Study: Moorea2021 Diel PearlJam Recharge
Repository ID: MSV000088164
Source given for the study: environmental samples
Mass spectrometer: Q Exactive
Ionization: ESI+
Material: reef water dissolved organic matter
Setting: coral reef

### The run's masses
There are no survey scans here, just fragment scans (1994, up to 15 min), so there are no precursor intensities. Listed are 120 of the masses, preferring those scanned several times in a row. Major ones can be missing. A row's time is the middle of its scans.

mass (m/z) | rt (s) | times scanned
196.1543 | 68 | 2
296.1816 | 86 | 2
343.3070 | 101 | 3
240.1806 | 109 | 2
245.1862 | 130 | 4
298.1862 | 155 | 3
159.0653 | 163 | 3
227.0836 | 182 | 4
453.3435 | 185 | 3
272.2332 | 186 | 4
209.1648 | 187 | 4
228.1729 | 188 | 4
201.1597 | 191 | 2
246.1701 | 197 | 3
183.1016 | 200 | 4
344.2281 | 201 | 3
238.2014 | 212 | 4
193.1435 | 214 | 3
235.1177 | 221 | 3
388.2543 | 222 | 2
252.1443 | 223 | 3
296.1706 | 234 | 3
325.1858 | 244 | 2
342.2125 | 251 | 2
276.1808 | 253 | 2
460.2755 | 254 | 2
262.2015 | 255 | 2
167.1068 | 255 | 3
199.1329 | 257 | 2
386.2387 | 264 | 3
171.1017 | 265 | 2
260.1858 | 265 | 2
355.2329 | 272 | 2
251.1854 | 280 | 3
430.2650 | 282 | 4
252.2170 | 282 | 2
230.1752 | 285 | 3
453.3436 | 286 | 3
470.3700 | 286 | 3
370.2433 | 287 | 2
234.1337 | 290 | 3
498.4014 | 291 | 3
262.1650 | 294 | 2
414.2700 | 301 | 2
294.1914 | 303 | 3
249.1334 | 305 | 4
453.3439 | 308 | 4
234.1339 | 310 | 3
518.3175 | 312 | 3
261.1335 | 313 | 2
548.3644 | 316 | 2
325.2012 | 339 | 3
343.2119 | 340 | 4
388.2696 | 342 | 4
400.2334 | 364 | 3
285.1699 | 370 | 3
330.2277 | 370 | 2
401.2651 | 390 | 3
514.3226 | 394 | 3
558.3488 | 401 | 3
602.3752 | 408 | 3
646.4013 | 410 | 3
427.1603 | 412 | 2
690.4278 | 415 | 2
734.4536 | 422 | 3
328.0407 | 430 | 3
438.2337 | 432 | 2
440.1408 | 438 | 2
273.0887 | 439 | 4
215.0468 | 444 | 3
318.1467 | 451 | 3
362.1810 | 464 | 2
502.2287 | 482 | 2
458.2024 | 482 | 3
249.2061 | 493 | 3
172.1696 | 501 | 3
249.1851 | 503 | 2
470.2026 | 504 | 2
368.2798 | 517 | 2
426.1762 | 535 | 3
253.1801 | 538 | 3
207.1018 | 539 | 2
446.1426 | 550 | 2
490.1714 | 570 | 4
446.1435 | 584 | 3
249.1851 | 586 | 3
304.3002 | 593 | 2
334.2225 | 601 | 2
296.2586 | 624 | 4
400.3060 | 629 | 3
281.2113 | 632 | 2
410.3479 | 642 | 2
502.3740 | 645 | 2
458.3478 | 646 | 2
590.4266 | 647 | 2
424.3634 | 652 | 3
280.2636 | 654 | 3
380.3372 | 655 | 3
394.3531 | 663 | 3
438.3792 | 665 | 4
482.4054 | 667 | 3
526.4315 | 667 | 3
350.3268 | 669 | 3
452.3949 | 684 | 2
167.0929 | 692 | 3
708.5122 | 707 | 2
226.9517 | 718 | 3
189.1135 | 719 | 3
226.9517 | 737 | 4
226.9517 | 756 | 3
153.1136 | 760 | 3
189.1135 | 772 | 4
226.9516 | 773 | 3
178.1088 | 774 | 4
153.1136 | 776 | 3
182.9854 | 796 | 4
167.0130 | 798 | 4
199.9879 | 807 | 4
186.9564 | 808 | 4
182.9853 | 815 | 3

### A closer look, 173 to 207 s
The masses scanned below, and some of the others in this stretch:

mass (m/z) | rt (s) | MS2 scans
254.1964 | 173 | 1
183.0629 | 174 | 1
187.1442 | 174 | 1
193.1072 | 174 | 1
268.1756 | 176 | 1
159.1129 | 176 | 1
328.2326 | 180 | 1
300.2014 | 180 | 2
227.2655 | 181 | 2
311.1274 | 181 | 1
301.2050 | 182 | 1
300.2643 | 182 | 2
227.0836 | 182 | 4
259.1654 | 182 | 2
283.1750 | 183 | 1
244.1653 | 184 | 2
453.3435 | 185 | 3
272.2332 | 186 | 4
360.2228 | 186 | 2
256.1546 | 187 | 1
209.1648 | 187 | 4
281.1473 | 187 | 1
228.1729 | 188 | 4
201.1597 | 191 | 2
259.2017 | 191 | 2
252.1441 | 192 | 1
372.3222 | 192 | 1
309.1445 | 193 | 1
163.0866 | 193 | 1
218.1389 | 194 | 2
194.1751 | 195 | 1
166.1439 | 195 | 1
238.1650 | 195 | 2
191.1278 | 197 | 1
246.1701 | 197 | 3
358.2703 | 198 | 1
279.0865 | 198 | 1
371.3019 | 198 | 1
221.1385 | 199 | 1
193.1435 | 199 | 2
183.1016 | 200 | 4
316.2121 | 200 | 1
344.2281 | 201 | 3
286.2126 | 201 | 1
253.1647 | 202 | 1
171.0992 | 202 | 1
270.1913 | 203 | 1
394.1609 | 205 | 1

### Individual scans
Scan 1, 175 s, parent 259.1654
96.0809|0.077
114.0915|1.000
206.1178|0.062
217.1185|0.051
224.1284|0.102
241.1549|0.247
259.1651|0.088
C12H23N2O4+; most likely C12H22N2O4 as [M+H]+. No structure assigned. Estimated probability 0.99. Likely class: Fatty Acyls.
Assigned peaks: 96.0809 C6H10N+; 114.0915 C6H12NO+; 206.1178 C12H16NO2+; 217.1185 C9H17N2O4+; 224.1284 C12H18NO3+; 241.1549 C12H21N2O3+; 259.1651 C12H23N2O4+ (precursor)
Possible structures for C12H22N2O4 [M+H]+ (probability): NC(=O)CCCCCNC(=O)CCCCC(=O)O (in silico), p=15%; not listed, p=85%

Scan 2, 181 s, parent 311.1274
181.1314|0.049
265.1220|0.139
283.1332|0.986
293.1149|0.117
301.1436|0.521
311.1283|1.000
Ion formula C19H19O4+; adduct and structure open. Estimated probability 0.98.
Assigned peaks: 265.1220 C18H17O2+; 283.1332 C18H19O3+; 311.1283 C19H19O4+ (precursor)

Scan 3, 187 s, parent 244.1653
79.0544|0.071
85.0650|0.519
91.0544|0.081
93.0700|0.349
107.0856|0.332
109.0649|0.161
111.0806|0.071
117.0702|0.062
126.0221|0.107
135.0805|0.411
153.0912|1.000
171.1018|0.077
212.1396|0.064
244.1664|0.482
By mass alone: 171.1018 C9H15O3+, 153.0912 C9H13O2+, 135.0805 C9H11O+, 111.0806 C7H11O+, 109.0649 C7H9O+, 107.0856 C8H11+, 93.0700 C7H9+, 85.0650 C5H9O+, 79.0544 C6H7+. Ranked ion formulas (unconfirmed): C11H22N3O3+ 0.22.

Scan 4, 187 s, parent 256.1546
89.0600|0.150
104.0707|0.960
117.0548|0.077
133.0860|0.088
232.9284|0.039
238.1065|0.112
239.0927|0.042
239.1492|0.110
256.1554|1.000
Ion formula probably C13H22NO4+. This scan alone may not settle the call. Estimated probability 0.76.
Assigned peaks: 89.0600 C4H9O2+; 104.0707 C4H10NO2+; 117.0548 C5H9O3+; 133.0860 C6H13O3+; 256.1554 C13H22NO4+ (precursor)

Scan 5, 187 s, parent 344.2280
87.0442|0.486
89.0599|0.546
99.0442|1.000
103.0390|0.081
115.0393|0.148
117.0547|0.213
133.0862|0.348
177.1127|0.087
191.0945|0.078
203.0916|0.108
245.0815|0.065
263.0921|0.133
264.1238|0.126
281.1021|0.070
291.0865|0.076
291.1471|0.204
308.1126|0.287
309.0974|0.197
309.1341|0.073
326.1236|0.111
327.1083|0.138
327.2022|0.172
[M+NH4]+ of C14H30O8; best candidate, uncertain: heptaethylene glycol, OCCOCCOCCOCCOCCOCCOCCO. Estimated probability 0.62. Likely class: Organooxygen compounds.
Assigned peaks: 87.0442 C4H7O2+; 89.0599 C4H9O2+; 99.0442 C5H7O2+; 103.0390 C4H7O3+; 115.0393 C5H7O3+; 117.0547 C5H9O3+; 133.0862 C6H13O3+; 177.1127 C8H17O4+; 327.2022 C14H31O8+
Possible structures for C14H30O8 [M+NH4]+ (probability): heptaethylene glycol, OCCOCCOCCOCCOCCOCCOCCO, p=62%; CC(C)OCCOCC(COCCO)(OCCO)OCCO, p=4%; not listed, p=34%

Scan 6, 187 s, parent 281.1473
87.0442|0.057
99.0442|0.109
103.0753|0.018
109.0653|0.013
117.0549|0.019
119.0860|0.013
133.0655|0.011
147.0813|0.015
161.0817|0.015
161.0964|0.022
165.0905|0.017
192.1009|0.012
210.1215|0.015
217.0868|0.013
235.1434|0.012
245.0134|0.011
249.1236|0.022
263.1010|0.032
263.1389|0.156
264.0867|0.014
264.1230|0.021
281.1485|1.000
Ion formula probably C12H22N2NaO4+. This scan alone may not settle the call. Estimated probability 0.71.
Assigned peaks: 87.0442 C4H7O2+; 99.0442 C5H7O2+; 103.0753 C5H11O2+; 109.0653 C7H9O+; 117.0549 C5H9O3+; 119.0860 C9H11+; 133.0655 C9H9O+; 147.0813 C10H11O+; 161.0817 C7H13O4+; 161.0964 C11H13O+; 165.0905 C10H13O2+; 281.1485 C12H22N2NaO4+ (precursor)

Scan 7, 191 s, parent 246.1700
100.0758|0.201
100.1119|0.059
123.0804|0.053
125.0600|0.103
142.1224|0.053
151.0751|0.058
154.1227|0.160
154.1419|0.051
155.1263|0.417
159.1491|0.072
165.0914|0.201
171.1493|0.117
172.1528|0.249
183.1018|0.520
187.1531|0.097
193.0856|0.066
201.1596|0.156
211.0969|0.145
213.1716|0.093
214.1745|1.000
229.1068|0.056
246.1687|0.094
Ion formula C12H24NO4+; adduct and structure open.

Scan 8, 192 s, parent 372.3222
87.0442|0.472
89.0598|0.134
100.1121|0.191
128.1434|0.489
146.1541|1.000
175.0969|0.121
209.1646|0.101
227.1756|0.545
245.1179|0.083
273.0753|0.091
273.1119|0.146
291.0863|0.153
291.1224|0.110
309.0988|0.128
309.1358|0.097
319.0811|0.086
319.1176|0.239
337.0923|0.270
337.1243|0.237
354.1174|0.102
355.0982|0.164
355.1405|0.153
By mass alone: 146.1541 C8H20NO+, 128.1434 C8H18N+, 100.1121 C6H14N+, 89.0598 C4H9O2+, 87.0442 C4H7O2+. Ranked ion formulas (unconfirmed): C20H42N3O3+ 0.19.

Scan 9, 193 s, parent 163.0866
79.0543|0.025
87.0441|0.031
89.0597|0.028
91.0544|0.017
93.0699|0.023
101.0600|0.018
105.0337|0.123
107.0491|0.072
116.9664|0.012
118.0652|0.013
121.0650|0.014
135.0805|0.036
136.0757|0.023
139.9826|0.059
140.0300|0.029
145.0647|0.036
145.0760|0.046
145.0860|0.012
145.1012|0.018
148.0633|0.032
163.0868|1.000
C9H11N2O+; most likely C9H10N2O as [M+H]+. No structure assigned. Estimated probability 0.71.
Assigned peaks: 79.0543 C6H7+; 91.0544 C7H7+; 93.0699 C7H9+; 105.0337 C7H5O+; 107.0491 C7H7O+; 118.0652 C8H8N+; 121.0650 C8H9O+; 136.0757 C8H10NO+; 145.0760 C9H9N2+; 148.0633 C8H8N2O+•; 163.0868 C9H11N2O+ (precursor)

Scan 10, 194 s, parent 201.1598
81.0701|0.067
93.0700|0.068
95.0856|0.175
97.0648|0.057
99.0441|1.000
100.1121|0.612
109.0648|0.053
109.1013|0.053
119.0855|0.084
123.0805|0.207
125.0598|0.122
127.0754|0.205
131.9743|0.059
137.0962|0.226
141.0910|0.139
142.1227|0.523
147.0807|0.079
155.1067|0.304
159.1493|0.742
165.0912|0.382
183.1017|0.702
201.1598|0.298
C10H21N2O2+; most likely C10H20N2O2 as [M+H]+. No structure assigned. Estimated probability 0.96.
Assigned peaks: 81.0701 C6H9+; 93.0700 C7H9+; 95.0856 C7H11+; 97.0648 C6H9O+; 99.0441 C5H7O2+; 100.1121 C6H14N+; 109.0648 C7H9O+; 109.1013 C8H13+; 119.0855 C9H11+; 123.0805 C8H11O+; 127.0754 C7H11O2+; 137.0962 C9H13O+; 141.0910 C8H13O2+; 142.1227 C8H16NO+; 155.1067 C9H15O2+; 159.1493 C8H19N2O+; 201.1598 C10H21N2O2+ (precursor)

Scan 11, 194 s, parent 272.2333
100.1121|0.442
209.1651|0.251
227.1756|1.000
Ion formula probably C14H30N3O2+. This scan alone may not settle the call. Estimated probability 0.73.
Assigned peaks: 100.1121 C6H14N+; 209.1651 C12H21N2O+; 227.1756 C12H23N2O2+

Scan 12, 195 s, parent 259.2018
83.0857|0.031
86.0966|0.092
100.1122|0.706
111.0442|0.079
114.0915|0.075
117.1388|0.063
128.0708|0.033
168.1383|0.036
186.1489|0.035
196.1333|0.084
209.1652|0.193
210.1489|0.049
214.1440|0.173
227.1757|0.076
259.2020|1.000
Tentatively 7-(6-aminohexylamino)-7-oxoheptanoic acid, NCCCCCCNC(=O)CCCCCC(=O)O or a related isomer (C13H26N2O3, [M+H]+). Estimated probability 0.51.
Assigned peaks: 83.0857 C6H11+; 86.0966 C5H12N+; 100.1122 C6H14N+; 111.0442 C6H7O2+; 114.0915 C6H12NO+; 117.1388 C6H17N2+; 128.0708 C6H10NO2+; 168.1383 C10H18NO+; 186.1489 C10H20NO2+; 196.1333 C11H18NO2+; 209.1652 C12H21N2O+; 210.1489 C12H20NO2+; 214.1440 C11H20NO3+; 227.1757 C12H23N2O2+; 259.2020 C13H27N2O3+ (precursor)
Possible structures for C13H26N2O3 [M+H]+ (probability): 7-(6-aminohexylamino)-7-oxoheptanoic acid, NCCCCCCNC(=O)CCCCCC(=O)O, p=22%; not listed, p=78%

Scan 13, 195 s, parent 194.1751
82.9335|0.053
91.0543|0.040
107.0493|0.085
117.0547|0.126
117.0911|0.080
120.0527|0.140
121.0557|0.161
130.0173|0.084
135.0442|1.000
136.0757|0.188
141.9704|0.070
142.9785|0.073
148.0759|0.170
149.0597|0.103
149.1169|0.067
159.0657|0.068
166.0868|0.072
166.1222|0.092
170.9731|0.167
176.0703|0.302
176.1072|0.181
By mass alone: 149.1169 C7H17O3+.

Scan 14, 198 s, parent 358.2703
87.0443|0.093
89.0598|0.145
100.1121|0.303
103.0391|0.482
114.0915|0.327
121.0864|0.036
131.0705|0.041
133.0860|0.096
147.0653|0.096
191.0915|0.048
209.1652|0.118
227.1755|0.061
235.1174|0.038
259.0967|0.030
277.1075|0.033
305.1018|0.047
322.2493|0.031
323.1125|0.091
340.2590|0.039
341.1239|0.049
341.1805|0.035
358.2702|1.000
Tentatively 6-[6-(6-aminohexanoylamino)hexanoylamino]hexanoic acid, NCCCCCC(=O)NCCCCCC(=O)NCCCCCC(=O)O or a related isomer (C18H35N3O4, [M+H]+). Estimated probability 0.51.
Assigned peaks: 87.0443 C4H7O2+; 100.1121 C6H14N+; 103.0391 C4H7O3+; 114.0915 C6H12NO+; 121.0864 C5H13O3+; 131.0705 C6H11O3+; 147.0653 C6H11O4+; 209.1652 C12H21N2O+; 227.1755 C12H23N2O2+; 322.2493 C18H32N3O2+; 340.2590 C18H34N3O3+; 358.2702 C18H36N3O4+ (precursor)
Possible structures for C18H35N3O4 [M+H]+ (probability): 6-[6-(6-aminohexanoylamino)hexanoylamino]hexanoic acid, NCCCCCC(=O)NCCCCCC(=O)NCCCCCC(=O)O, p=27%; not listed, p=73%

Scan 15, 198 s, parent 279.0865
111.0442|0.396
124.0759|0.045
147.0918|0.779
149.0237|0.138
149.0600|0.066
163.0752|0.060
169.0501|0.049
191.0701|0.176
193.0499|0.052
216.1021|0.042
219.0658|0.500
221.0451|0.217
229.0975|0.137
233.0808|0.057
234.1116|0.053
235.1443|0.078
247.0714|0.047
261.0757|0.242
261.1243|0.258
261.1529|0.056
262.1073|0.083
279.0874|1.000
Ion formula probably C14H15O6+. Estimated probability 0.75.
Assigned peaks: 111.0442 C6H7O2+; 149.0237 C8H5O3+; 149.0600 C9H9O2+; 163.0752 C10H11O2+; 169.0501 C8H9O4+; 191.0701 C11H11O3+; 193.0499 C10H9O4+; 219.0658 C12H11O4+; 221.0451 C11H9O5+; 233.0808 C13H13O4+; 261.0757 C14H13O5+; 279.0874 C14H15O6+ (precursor)

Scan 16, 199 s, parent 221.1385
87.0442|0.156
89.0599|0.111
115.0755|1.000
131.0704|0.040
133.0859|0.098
C10H21O5+; most likely C10H20O5 as [M+H]+. No structure assigned. Estimated probability 0.91.
Assigned peaks: 87.0442 C4H7O2+; 89.0599 C4H9O2+; 115.0755 C6H11O2+; 131.0704 C6H11O3+; 133.0859 C6H13O3+
Possible structures for C10H20O5 [M+H]+ (probability): 4-[2-[2-(2-hydroxyethoxy)ethoxy]ethoxy]butan-2-one, CC(=O)CCOCCOCCOCCO, p=46%; 2-[2-[2-(2-ethenoxyethoxy)ethoxy]ethoxy]ethanol, C=COCCOCCOCCOCCO, p=9%; not listed, p=45%

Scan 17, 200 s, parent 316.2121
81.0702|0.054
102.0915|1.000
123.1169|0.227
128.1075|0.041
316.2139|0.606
C16H30NO5+; most likely C16H29NO5 as [M+H]+. No structure assigned. Estimated probability 0.88.
Assigned peaks: 81.0702 C6H9+; 102.0915 C5H12NO+; 123.1169 C9H15+; 128.1075 C7H14NO+; 316.2139 C16H30NO5+ (precursor)

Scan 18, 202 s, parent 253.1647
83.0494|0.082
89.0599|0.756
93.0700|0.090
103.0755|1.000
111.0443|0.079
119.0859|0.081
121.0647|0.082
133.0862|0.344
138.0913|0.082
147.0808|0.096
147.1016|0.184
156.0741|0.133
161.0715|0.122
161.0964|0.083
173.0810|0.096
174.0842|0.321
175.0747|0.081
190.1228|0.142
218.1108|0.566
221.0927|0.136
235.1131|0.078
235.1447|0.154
Tentatively 2,5,8,11,14-Pentaoxahexadecan-16-ol, COCCOCCOCCOCCOCCO or a related isomer (C11H24O6, [M+H]+). Estimated probability 0.52. Likely class: Organooxygen compounds.
Assigned peaks: 83.0494 C5H7O+; 89.0599 C4H9O2+; 93.0700 C7H9+; 103.0755 C5H11O2+; 111.0443 C6H7O2+; 119.0859 C9H11+; 121.0647 C8H9O+; 133.0862 C6H13O3+; 147.1016 C7H15O3+; 173.0810 C8H13O4+
Possible structures for C11H24O6 [M+H]+ (probability): 2,5,8,11,14-Pentaoxahexadecan-16-ol, COCCOCCOCCOCCOCCO, p=39%; not listed, p=61%

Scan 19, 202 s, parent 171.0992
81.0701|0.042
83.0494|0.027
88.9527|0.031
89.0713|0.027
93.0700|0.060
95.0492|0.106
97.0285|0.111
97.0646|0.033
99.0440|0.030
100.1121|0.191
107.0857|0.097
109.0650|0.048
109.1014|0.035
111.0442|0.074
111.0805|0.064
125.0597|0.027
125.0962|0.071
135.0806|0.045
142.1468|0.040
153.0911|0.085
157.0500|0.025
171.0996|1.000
Ion formula probably C7H16NaO3+. Another ion of the same compound would help confirm this.

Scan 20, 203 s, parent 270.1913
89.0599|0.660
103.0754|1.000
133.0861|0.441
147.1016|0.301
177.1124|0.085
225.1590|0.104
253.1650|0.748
Comes out with scan 18, and together they fit one molecule, C11H24O6, as [M+H]+ there and [M+NH4]+ here. C11H24O6, seen as [M+NH4]+; assigned to 2,5,8,11,14-Pentaoxahexadecan-16-ol, COCCOCCOCCOCCOCCO. Estimated probability 0.94. Likely class: Organooxygen compounds.
Assigned peaks: 89.0599 C4H9O2+; 103.0754 C5H11O2+ (*CCOCCOC); 133.0861 C6H13O3+; 147.1016 C7H15O3+ (*CCOCCOCCOC); 177.1124 C8H17O4+; 253.1650 C11H25O6+
Possible structures for C11H24O6 [M+NH4]+ (probability): 2,5,8,11,14-Pentaoxahexadecan-16-ol, COCCOCCOCCOCCOCCO, p=94%; not listed, p=6%

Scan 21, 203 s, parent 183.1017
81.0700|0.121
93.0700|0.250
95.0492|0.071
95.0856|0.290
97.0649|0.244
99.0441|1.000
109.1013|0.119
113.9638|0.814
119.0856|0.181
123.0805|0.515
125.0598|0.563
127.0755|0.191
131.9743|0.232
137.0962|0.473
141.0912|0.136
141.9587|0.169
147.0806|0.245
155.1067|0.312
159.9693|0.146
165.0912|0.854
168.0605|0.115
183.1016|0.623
C10H15O3+; most likely C10H14O3 as [M+H]+. No structure assigned. Estimated probability 0.84.
Assigned peaks: 81.0700 C6H9+; 93.0700 C7H9+; 95.0492 C6H7O+; 95.0856 C7H11+; 97.0649 C6H9O+; 99.0441 C5H7O2+; 109.1013 C8H13+; 119.0856 C9H11+; 123.0805 C8H11O+; 125.0598 C7H9O2+; 127.0755 C7H11O2+; 137.0962 C9H13O+; 141.0912 C8H13O2+; 147.0806 C10H11O+; 155.1067 C9H15O2+; 165.0912 C10H13O2+; 183.1016 C10H15O3+ (precursor)

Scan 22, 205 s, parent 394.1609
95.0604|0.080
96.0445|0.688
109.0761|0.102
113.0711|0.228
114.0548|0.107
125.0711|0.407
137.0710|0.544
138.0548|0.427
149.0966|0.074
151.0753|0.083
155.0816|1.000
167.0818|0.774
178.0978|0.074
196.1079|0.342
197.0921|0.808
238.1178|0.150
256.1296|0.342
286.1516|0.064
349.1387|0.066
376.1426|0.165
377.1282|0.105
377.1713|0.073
Ion formula probably C18H24N3O7+. Estimated probability 0.60.
Assigned peaks: 95.0604 C5H7N2+; 96.0445 C5H6NO+; 109.0761 C6H9N2+; 113.0711 C5H9N2O+; 114.0548 C5H8NO2+; 125.0711 C6H9N2O+; 137.0710 C7H9N2O+; 138.0548 C7H8NO2+; 149.0966 C10H13O+; 151.0753 C9H11O2+; 155.0816 C7H11N2O2+; 167.0818 C8H11N2O2+; 178.0978 C9H12N3O+; 196.1079 C9H14N3O2+; 197.0921 C9H13N2O3+; 256.1296 C11H18N3O4+; 349.1387 C17H21N2O6+

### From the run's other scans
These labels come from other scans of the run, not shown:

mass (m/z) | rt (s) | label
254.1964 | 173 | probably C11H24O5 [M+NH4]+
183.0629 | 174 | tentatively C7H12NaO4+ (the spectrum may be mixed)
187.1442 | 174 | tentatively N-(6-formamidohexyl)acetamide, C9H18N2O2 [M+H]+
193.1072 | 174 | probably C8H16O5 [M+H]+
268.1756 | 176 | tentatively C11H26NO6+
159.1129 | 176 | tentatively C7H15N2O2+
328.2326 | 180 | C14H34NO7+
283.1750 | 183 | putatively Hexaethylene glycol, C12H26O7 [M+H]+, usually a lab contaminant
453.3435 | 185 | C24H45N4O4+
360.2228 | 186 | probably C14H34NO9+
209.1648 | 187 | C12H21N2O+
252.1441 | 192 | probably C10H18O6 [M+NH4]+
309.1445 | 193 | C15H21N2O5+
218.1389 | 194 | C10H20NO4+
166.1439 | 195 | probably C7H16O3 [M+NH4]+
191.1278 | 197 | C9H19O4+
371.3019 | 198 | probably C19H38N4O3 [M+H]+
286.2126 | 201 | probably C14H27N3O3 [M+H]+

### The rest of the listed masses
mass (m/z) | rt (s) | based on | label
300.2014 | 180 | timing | probably [M+NH4]+ of the molecule that gives 283.1750 (putatively Hexaethylene glycol), usually a lab contaminant
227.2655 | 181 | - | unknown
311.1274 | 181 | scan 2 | C19H19O4+
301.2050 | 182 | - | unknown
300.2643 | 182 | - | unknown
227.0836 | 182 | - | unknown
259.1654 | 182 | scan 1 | probably C12H22N2O4 [M+H]+
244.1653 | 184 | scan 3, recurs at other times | unknown (perhaps background, or a peak's tail)
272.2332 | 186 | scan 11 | tentatively C14H30N3O2+
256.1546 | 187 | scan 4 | tentatively C13H22NO4+
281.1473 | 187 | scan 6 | tentatively C12H22N2NaO4+
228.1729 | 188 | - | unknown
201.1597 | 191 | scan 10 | probably C10H20N2O2 [M+H]+
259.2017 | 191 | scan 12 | tentatively 7-(6-aminohexylamino)-7-oxoheptanoic acid or an isomer, C13H26N2O3 [M+H]+, usually a lab contaminant
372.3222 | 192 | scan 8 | unknown
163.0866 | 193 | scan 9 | probably C9H10N2O [M+H]+
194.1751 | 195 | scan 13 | unknown
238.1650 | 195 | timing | probably [M+NH4]+ of the molecule that gives 221.1385 (C10H20O5)
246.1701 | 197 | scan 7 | probably C12H24NO4+
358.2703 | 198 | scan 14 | tentatively 6-[6-(6-aminohexanoylamino)hexanoylamino]hexanoic acid or an isomer, C18H35N3O4 [M+H]+, usually a lab contaminant
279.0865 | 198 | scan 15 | tentatively C14H15O6+
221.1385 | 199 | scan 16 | probably C10H20O5 [M+H]+
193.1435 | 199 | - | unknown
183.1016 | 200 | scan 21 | probably C10H14O3 [M+H]+
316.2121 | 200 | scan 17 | probably C16H29NO5 [M+H]+
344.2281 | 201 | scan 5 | tentatively heptaethylene glycol, C14H30O8 [M+NH4]+, usually a lab contaminant
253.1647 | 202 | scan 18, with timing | probably [M+H]+ of the molecule that gives 270.1913 (2,5,8,11,14-Pentaoxahexadecan-16-ol), usually a lab contaminant
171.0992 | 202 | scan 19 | tentatively C7H16NaO3+
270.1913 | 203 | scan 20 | 2,5,8,11,14-Pentaoxahexadecan-16-ol, C11H24O6 [M+NH4]+, usually a lab contaminant
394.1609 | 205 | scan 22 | tentatively C18H24N3O7+

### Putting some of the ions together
- At 183 s, 2 masses probably come from one molecule, putatively Hexaethylene glycol (C12H26O7), usually a lab contaminant: 283.1750 [M+H]+ and 300.2014 [M+NH4]+.
- At 199 s, 2 masses probably come from one molecule, C10H20O5: 221.1385 [M+H]+ and 238.1650 [M+NH4]+.
- At 203 s, 2 masses probably come from one molecule, 2,5,8,11,14-Pentaoxahexadecan-16-ol (C11H24O6), usually a lab contaminant: 270.1913 [M+NH4]+ and 253.1647 [M+H]+.